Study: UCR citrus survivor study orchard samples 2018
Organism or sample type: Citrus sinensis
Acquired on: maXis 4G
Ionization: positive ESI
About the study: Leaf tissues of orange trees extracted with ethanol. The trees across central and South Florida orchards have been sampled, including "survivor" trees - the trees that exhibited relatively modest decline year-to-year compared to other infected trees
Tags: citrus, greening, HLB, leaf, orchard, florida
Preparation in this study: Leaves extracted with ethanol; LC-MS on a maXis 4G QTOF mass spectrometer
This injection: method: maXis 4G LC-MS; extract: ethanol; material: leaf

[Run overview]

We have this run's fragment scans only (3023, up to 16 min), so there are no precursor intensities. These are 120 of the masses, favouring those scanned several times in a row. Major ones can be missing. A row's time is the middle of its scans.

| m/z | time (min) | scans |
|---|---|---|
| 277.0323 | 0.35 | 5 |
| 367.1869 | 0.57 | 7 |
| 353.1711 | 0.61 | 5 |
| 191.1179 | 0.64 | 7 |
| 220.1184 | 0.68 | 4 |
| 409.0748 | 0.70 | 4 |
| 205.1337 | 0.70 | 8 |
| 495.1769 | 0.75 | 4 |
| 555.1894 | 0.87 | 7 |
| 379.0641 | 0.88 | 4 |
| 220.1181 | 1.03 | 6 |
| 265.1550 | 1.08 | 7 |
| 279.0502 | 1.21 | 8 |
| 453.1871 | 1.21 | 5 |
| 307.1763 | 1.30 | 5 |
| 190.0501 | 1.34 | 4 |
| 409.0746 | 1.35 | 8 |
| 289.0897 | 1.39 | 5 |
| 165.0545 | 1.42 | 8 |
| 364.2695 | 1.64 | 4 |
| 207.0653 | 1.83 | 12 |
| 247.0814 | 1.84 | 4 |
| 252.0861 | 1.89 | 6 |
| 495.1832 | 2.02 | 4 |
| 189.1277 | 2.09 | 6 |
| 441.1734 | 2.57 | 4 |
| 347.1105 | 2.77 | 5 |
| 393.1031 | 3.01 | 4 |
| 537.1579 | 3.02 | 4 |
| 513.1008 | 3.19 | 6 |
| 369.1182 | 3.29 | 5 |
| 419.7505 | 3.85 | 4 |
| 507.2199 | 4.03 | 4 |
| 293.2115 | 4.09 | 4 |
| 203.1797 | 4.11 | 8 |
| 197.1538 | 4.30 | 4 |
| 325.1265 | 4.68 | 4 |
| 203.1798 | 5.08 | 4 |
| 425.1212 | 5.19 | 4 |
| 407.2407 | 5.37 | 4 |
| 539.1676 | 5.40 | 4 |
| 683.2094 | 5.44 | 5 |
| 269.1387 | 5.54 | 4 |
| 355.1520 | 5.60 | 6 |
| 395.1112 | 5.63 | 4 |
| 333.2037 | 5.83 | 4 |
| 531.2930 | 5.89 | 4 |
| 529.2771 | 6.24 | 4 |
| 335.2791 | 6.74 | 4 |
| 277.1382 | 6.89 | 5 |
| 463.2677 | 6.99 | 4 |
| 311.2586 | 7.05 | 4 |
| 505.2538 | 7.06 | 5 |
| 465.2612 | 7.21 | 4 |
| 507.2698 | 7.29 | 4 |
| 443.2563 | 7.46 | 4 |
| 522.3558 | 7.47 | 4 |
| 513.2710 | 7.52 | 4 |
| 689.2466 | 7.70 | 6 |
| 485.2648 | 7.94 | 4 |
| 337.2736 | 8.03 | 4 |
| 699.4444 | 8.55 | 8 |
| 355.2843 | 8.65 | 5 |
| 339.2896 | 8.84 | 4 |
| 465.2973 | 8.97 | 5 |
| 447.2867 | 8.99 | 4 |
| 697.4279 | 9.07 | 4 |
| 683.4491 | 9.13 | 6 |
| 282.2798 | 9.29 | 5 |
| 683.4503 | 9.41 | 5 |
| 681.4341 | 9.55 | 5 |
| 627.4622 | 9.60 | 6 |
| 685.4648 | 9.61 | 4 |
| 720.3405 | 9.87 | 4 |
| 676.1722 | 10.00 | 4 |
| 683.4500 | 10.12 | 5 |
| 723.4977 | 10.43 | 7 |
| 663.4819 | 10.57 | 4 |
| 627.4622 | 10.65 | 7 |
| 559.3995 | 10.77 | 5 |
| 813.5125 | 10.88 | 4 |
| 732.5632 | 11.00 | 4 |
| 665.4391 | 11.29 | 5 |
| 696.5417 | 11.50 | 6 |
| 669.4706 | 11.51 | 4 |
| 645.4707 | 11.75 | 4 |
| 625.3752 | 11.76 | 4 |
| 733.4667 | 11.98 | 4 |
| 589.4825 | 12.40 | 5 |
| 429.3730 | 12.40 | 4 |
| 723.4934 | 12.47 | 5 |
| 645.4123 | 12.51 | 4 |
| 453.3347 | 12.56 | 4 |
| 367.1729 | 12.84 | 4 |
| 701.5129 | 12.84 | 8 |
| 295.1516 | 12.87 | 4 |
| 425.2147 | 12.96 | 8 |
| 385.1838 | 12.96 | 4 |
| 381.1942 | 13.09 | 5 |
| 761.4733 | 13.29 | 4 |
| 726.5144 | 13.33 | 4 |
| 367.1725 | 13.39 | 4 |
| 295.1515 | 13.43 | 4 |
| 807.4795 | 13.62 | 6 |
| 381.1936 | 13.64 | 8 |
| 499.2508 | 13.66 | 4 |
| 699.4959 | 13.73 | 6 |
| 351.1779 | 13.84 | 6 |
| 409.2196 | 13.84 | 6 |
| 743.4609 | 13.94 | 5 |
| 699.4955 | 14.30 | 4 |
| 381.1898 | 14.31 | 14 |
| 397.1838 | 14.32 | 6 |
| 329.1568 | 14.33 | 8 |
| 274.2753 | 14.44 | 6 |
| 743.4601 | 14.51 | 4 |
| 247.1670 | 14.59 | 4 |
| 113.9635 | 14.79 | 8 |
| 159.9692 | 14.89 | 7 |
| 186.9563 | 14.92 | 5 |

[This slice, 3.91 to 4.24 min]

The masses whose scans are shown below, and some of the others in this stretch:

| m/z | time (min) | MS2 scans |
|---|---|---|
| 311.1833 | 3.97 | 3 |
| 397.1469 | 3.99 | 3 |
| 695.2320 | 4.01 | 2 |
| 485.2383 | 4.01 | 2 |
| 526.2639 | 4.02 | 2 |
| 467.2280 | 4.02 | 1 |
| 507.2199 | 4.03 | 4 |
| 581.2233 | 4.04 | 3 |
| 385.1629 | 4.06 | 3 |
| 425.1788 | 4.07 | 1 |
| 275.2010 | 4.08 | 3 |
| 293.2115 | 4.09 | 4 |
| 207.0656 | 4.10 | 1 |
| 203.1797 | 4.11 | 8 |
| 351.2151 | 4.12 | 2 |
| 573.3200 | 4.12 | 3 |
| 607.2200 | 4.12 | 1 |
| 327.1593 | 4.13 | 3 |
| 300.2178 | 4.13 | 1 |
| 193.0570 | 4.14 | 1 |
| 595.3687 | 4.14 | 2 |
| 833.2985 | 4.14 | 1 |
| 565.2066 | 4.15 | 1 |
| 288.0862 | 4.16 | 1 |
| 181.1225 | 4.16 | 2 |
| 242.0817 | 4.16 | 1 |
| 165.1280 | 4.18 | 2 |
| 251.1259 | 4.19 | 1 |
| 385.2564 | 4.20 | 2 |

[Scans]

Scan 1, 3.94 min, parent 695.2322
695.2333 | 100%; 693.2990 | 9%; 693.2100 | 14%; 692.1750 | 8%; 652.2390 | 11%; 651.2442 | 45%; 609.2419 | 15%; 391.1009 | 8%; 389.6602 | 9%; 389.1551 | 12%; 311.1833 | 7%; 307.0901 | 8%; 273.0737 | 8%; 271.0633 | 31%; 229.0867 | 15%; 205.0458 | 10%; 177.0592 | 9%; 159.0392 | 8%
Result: Ion formula probably C34H40NaO14+. This scan alone may not settle the call.

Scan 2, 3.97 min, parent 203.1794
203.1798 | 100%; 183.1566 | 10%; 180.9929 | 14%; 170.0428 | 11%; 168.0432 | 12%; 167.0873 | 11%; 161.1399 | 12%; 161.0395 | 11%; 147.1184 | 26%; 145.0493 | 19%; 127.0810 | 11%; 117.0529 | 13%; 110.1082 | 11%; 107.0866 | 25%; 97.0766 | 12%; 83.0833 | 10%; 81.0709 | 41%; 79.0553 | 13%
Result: Ion formula C15H23+; adduct and structure open. This scan alone may not settle the call.

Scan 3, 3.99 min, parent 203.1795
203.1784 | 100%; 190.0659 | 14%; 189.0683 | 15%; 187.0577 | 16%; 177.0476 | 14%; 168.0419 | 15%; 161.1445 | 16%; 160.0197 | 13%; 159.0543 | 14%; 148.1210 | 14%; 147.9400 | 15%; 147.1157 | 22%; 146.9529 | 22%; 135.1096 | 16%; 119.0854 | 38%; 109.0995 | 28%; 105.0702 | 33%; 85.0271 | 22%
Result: Ion formula probably C15H23+. Some main peaks are unassigned, so the spectrum may be mixed.

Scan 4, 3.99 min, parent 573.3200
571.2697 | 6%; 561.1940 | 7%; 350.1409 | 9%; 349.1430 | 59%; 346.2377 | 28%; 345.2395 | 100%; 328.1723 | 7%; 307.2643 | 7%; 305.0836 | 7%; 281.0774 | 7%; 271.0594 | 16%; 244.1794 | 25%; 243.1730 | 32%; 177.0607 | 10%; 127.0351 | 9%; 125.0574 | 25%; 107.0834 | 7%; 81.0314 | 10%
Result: Not annotated.

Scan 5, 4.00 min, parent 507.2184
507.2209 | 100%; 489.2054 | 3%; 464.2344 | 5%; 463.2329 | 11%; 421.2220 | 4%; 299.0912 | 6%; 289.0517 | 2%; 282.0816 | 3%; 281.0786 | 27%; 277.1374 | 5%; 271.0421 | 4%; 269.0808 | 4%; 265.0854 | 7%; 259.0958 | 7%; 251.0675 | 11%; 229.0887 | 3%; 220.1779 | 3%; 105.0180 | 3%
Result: Ion formula probably C24H36NaO10+. Another ion of the same compound would help confirm this.

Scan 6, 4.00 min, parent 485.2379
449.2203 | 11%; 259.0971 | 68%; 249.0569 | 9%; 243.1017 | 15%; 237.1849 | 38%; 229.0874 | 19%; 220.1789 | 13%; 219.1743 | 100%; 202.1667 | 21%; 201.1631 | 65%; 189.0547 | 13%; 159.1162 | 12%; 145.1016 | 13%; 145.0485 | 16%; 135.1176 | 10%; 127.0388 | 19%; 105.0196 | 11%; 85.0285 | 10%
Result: Ion formula probably C24H37O10+. (p = 0.63).
Peaks: 85.0285 C4H5O2+; 127.0388 C6H7O3+; 135.1176 C10H15+; 145.0485 C6H9O4+; 145.1016 C11H13+; 159.1162 C12H15+; 189.0547 C11H9O3+; 201.1631 C15H21+; 219.1743 C15H23O+; 237.1849 C15H25O2+; 243.1017 C15H15O3+; 259.0971 C15H15O4+

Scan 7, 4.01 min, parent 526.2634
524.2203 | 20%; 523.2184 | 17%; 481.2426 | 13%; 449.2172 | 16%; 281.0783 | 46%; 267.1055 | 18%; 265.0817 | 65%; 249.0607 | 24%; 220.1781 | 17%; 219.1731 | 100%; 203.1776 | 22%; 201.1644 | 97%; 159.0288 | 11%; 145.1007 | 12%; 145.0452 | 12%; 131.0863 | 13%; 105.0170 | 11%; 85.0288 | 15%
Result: Mass differences fit CH3NO to 481.2426. Small ions: 159.0288 C6H7O5+, 145.1007 C11H13+, 85.0288 C4H5O2+.

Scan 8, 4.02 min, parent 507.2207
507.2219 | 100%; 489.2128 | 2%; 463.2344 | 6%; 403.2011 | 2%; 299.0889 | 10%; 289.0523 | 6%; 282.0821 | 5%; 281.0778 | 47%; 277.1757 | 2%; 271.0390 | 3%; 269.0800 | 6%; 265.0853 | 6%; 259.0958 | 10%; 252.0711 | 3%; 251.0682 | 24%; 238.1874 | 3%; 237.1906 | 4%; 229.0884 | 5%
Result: Ion formula probably C24H36NaO10+. Another ion of the same compound would help confirm this.

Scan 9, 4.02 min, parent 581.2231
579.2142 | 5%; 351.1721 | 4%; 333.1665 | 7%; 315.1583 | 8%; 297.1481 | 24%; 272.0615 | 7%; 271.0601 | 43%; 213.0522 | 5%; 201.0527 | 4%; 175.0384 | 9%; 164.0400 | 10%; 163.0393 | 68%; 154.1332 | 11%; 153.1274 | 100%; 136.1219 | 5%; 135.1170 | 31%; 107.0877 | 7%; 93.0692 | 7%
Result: Ion C28H37O13+, likely [M+H]+ of C28H36O13; structure open. (p = 0.94). Likely class: Fatty Acyls.
Peaks: 93.0692 C7H9+; 135.1170 C10H15+; 153.1274 C10H17O+; 163.0393 C9H7O3+; 175.0384 C10H7O3+; 271.0601 C15H11O5+; 297.1481 C19H21O3+; 315.1583 C19H23O4+

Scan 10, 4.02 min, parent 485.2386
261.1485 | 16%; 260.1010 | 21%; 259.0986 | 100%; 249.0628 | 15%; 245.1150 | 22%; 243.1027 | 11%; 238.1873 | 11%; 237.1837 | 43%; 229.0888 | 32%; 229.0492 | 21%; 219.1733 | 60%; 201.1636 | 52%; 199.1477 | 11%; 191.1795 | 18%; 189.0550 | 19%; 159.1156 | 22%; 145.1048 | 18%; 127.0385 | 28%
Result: Ion formula probably C24H37O10+.

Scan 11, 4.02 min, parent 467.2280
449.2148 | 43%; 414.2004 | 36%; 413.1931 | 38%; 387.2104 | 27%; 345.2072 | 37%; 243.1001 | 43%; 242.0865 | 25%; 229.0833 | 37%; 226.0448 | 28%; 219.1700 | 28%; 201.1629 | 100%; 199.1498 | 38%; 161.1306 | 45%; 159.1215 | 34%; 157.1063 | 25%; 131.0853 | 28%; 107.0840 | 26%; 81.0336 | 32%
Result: Ion formula probably C24H35O9+. Another ion of the same compound would help confirm this.

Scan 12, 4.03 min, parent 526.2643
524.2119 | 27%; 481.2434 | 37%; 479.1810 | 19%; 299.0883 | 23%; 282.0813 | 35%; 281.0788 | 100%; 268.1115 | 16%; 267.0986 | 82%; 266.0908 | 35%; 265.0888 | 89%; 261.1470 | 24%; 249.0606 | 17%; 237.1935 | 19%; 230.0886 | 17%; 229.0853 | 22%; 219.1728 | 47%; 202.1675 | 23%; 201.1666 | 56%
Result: Mass differences fit CH3NO to 481.2434.

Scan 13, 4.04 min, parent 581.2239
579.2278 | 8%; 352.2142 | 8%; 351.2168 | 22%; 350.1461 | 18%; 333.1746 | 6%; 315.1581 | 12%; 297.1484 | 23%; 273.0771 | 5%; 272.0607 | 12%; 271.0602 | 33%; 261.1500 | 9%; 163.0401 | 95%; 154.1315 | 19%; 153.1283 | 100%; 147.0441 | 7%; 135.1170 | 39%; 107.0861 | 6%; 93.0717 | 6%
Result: Ion formula probably C28H37O13+. Another ion of the same compound would help confirm this. (p = 0.81).
Peaks: 107.0861 C8H11+; 135.1170 C10H15+; 147.0441 C9H7O2+; 153.1283 C10H17O+; 271.0602 C15H11O5+; 297.1484 C19H21O3+; 315.1581 C19H23O4+; 351.2168 C20H31O5+

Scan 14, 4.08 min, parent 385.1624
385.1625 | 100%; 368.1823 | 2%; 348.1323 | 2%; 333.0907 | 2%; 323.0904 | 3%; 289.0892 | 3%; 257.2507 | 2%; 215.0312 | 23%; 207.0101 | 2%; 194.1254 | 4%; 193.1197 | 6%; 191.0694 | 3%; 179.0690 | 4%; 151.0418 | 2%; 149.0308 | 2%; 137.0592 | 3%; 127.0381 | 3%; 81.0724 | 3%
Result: Ion C20H26NaO6+, likely [M+Na]+ of C20H26O6; structure open. (p = 0.80).
Peaks: 127.0381 C6H7O3+; 137.0592 C8H9O2+; 191.0694 C11H11O3+; 193.1197 C10H18NaO2+; 215.0312 C10H8NaO4+

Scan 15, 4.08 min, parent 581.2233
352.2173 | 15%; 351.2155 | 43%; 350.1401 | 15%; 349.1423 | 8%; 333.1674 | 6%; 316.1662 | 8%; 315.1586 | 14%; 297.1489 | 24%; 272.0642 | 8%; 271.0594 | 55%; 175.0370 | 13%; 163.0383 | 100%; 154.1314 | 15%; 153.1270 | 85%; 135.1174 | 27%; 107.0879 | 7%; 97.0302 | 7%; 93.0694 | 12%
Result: Ion C28H37O13+, likely [M+H]+ of C28H36O13; structure open. (p = 0.92).
Peaks: 93.0694 C7H9+; 135.1174 C10H15+; 153.1270 C10H17O+; 163.0383 C9H7O3+; 271.0594 C15H11O5+; 297.1489 C19H21O3+; 315.1586 C19H23O4+; 351.2155 C20H31O5+

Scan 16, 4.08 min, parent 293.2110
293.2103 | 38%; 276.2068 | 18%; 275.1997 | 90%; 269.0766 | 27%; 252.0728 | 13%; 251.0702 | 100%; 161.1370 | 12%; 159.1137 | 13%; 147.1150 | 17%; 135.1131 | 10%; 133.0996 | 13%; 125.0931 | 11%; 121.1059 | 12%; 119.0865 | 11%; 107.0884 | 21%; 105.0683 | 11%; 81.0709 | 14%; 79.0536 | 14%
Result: Ion formula C18H29O3+; adduct and structure open. Some main peaks are unassigned, so the spectrum may be mixed.

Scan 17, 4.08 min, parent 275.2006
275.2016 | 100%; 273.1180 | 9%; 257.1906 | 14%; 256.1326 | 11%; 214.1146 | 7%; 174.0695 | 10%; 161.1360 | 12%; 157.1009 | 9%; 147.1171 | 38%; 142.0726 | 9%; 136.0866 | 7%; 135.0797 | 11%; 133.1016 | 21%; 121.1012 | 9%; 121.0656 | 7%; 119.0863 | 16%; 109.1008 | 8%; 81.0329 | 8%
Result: Ion formula C18H27O2+; adduct and structure open.

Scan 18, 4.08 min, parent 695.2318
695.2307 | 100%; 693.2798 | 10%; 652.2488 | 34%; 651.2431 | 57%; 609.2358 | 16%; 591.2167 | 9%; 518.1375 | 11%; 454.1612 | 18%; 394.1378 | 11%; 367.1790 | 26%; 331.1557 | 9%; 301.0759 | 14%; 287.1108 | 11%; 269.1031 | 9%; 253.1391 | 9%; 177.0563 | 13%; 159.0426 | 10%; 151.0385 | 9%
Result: Ion formula probably C34H40NaO14+.

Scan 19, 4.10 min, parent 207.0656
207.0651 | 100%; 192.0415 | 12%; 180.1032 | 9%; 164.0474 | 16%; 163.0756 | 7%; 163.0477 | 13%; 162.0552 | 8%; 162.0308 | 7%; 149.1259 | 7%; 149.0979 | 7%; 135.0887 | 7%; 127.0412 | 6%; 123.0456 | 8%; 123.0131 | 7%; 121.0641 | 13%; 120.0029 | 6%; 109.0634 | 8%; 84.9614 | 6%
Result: Ion formula C11H11O4+; adduct and structure open.

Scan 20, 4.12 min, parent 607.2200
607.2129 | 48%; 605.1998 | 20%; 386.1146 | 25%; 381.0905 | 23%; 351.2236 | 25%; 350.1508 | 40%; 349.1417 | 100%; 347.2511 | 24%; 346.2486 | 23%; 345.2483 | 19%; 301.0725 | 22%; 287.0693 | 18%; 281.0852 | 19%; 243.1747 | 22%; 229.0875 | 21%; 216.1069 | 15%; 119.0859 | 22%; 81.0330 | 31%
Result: Small ions: 119.0859 C9H11+.

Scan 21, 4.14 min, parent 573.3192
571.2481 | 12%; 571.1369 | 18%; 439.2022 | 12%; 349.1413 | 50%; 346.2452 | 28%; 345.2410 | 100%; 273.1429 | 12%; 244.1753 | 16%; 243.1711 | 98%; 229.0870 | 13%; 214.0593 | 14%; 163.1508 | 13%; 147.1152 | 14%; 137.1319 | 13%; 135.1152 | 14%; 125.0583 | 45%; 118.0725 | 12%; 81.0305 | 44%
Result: Small ions: 137.1319 C10H17+.

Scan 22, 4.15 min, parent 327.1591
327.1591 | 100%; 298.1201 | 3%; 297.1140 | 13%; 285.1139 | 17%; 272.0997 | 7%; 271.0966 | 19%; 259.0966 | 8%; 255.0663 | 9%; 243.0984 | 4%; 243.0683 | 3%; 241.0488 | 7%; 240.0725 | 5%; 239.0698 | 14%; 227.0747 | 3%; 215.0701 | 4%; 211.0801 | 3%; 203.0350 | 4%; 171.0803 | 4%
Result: Ion C20H23O4+, likely [M+H]+ of C20H22O4; structure open.

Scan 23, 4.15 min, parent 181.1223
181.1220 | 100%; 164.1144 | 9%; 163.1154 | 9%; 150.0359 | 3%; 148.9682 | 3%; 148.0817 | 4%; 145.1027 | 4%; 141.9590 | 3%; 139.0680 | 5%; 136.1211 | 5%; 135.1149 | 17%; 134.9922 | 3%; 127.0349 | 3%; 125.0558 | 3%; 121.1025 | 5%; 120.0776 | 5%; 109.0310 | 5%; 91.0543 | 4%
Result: Ion formula C11H17O2+; adduct and structure open.

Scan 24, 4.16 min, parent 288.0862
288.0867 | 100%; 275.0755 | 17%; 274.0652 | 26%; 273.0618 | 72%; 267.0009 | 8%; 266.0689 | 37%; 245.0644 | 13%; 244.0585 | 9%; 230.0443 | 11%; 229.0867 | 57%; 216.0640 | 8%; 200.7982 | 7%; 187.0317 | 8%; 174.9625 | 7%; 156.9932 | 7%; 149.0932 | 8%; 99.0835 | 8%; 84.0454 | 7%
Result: Ion formula probably C15H14NO5+. This scan alone may not settle the call.

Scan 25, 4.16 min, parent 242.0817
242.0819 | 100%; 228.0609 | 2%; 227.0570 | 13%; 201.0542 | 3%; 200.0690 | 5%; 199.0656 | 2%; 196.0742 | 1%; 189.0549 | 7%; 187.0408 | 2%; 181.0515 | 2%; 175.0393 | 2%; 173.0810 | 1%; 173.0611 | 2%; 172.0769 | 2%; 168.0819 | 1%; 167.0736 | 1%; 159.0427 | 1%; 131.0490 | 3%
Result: Ion C14H12NO3+, likely [M+H]+ of C14H11NO3; structure open. (p = 0.86).
Peaks: 131.0490 C9H7O+; 175.0393 C10H7O3+ (loss of C4H5N); 181.0515 C12H7NO+•; 189.0549 C11H9O3+ (loss of C3H3N); 201.0542 C12H9O3+ (loss of C2H3N); 227.0570 C13H9NO3+•; 242.0819 C14H12NO3+ (precursor)

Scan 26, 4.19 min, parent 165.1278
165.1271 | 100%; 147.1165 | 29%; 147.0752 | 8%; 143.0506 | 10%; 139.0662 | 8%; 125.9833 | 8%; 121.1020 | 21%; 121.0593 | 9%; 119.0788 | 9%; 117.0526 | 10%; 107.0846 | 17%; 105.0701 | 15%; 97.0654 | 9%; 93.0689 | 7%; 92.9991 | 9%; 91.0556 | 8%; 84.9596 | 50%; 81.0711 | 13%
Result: Ion formula probably C11H17O+.

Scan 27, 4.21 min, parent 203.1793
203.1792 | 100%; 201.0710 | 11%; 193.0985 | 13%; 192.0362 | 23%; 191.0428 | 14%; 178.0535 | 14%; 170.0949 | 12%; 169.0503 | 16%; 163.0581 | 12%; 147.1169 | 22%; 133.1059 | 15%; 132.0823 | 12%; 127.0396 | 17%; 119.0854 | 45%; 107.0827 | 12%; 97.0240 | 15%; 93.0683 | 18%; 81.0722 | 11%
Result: Ion formula probably C15H23+. Some main peaks are unassigned, so the spectrum may be mixed.

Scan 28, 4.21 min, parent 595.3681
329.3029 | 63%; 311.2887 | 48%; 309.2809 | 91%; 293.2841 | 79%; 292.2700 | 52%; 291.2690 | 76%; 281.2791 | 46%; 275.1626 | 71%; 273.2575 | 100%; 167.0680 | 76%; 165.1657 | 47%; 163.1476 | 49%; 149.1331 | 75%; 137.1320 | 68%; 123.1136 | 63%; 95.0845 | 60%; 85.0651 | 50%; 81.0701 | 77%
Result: Ion formula C29H55O12+; adduct and structure open. This scan alone may not settle the call.

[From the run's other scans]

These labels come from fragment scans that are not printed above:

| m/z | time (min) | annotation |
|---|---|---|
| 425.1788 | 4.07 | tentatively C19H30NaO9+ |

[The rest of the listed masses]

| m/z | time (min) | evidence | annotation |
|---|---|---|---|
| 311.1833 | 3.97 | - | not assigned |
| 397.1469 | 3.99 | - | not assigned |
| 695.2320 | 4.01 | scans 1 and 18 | tentatively C34H40NaO14+ |
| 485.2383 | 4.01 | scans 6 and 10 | tentatively C24H37O10+ |
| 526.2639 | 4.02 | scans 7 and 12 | not assigned |
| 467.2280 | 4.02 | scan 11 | tentatively C24H35O9+ |
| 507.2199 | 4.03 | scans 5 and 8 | tentatively C24H36NaO10+ |
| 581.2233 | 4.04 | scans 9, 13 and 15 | probably C28H36O13 [M+H]+ |
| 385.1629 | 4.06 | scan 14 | probably C20H26O6 [M+Na]+ |
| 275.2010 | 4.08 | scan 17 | probably C18H27O2+ |
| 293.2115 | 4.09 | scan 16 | probably C18H29O3+ (the spectrum may be mixed) |
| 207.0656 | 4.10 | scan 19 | probably C11H11O4+ |
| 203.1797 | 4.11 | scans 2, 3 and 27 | probably C15H23+ |
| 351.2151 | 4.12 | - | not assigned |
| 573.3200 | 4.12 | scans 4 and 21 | not assigned |
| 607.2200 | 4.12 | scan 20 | not assigned |
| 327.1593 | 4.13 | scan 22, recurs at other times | probably C20H22O4 [M+H]+ (perhaps background, or a peak's tail) |
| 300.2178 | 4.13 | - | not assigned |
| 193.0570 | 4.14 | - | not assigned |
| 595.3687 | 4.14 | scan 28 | probably C29H55O12+ |
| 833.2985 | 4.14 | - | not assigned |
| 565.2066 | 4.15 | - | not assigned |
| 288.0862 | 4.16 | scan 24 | tentatively C15H14NO5+ |
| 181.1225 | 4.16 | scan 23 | probably C11H17O2+ |
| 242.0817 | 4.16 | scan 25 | probably C14H11NO3 [M+H]+ |
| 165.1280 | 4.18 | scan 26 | tentatively C11H17O+ |
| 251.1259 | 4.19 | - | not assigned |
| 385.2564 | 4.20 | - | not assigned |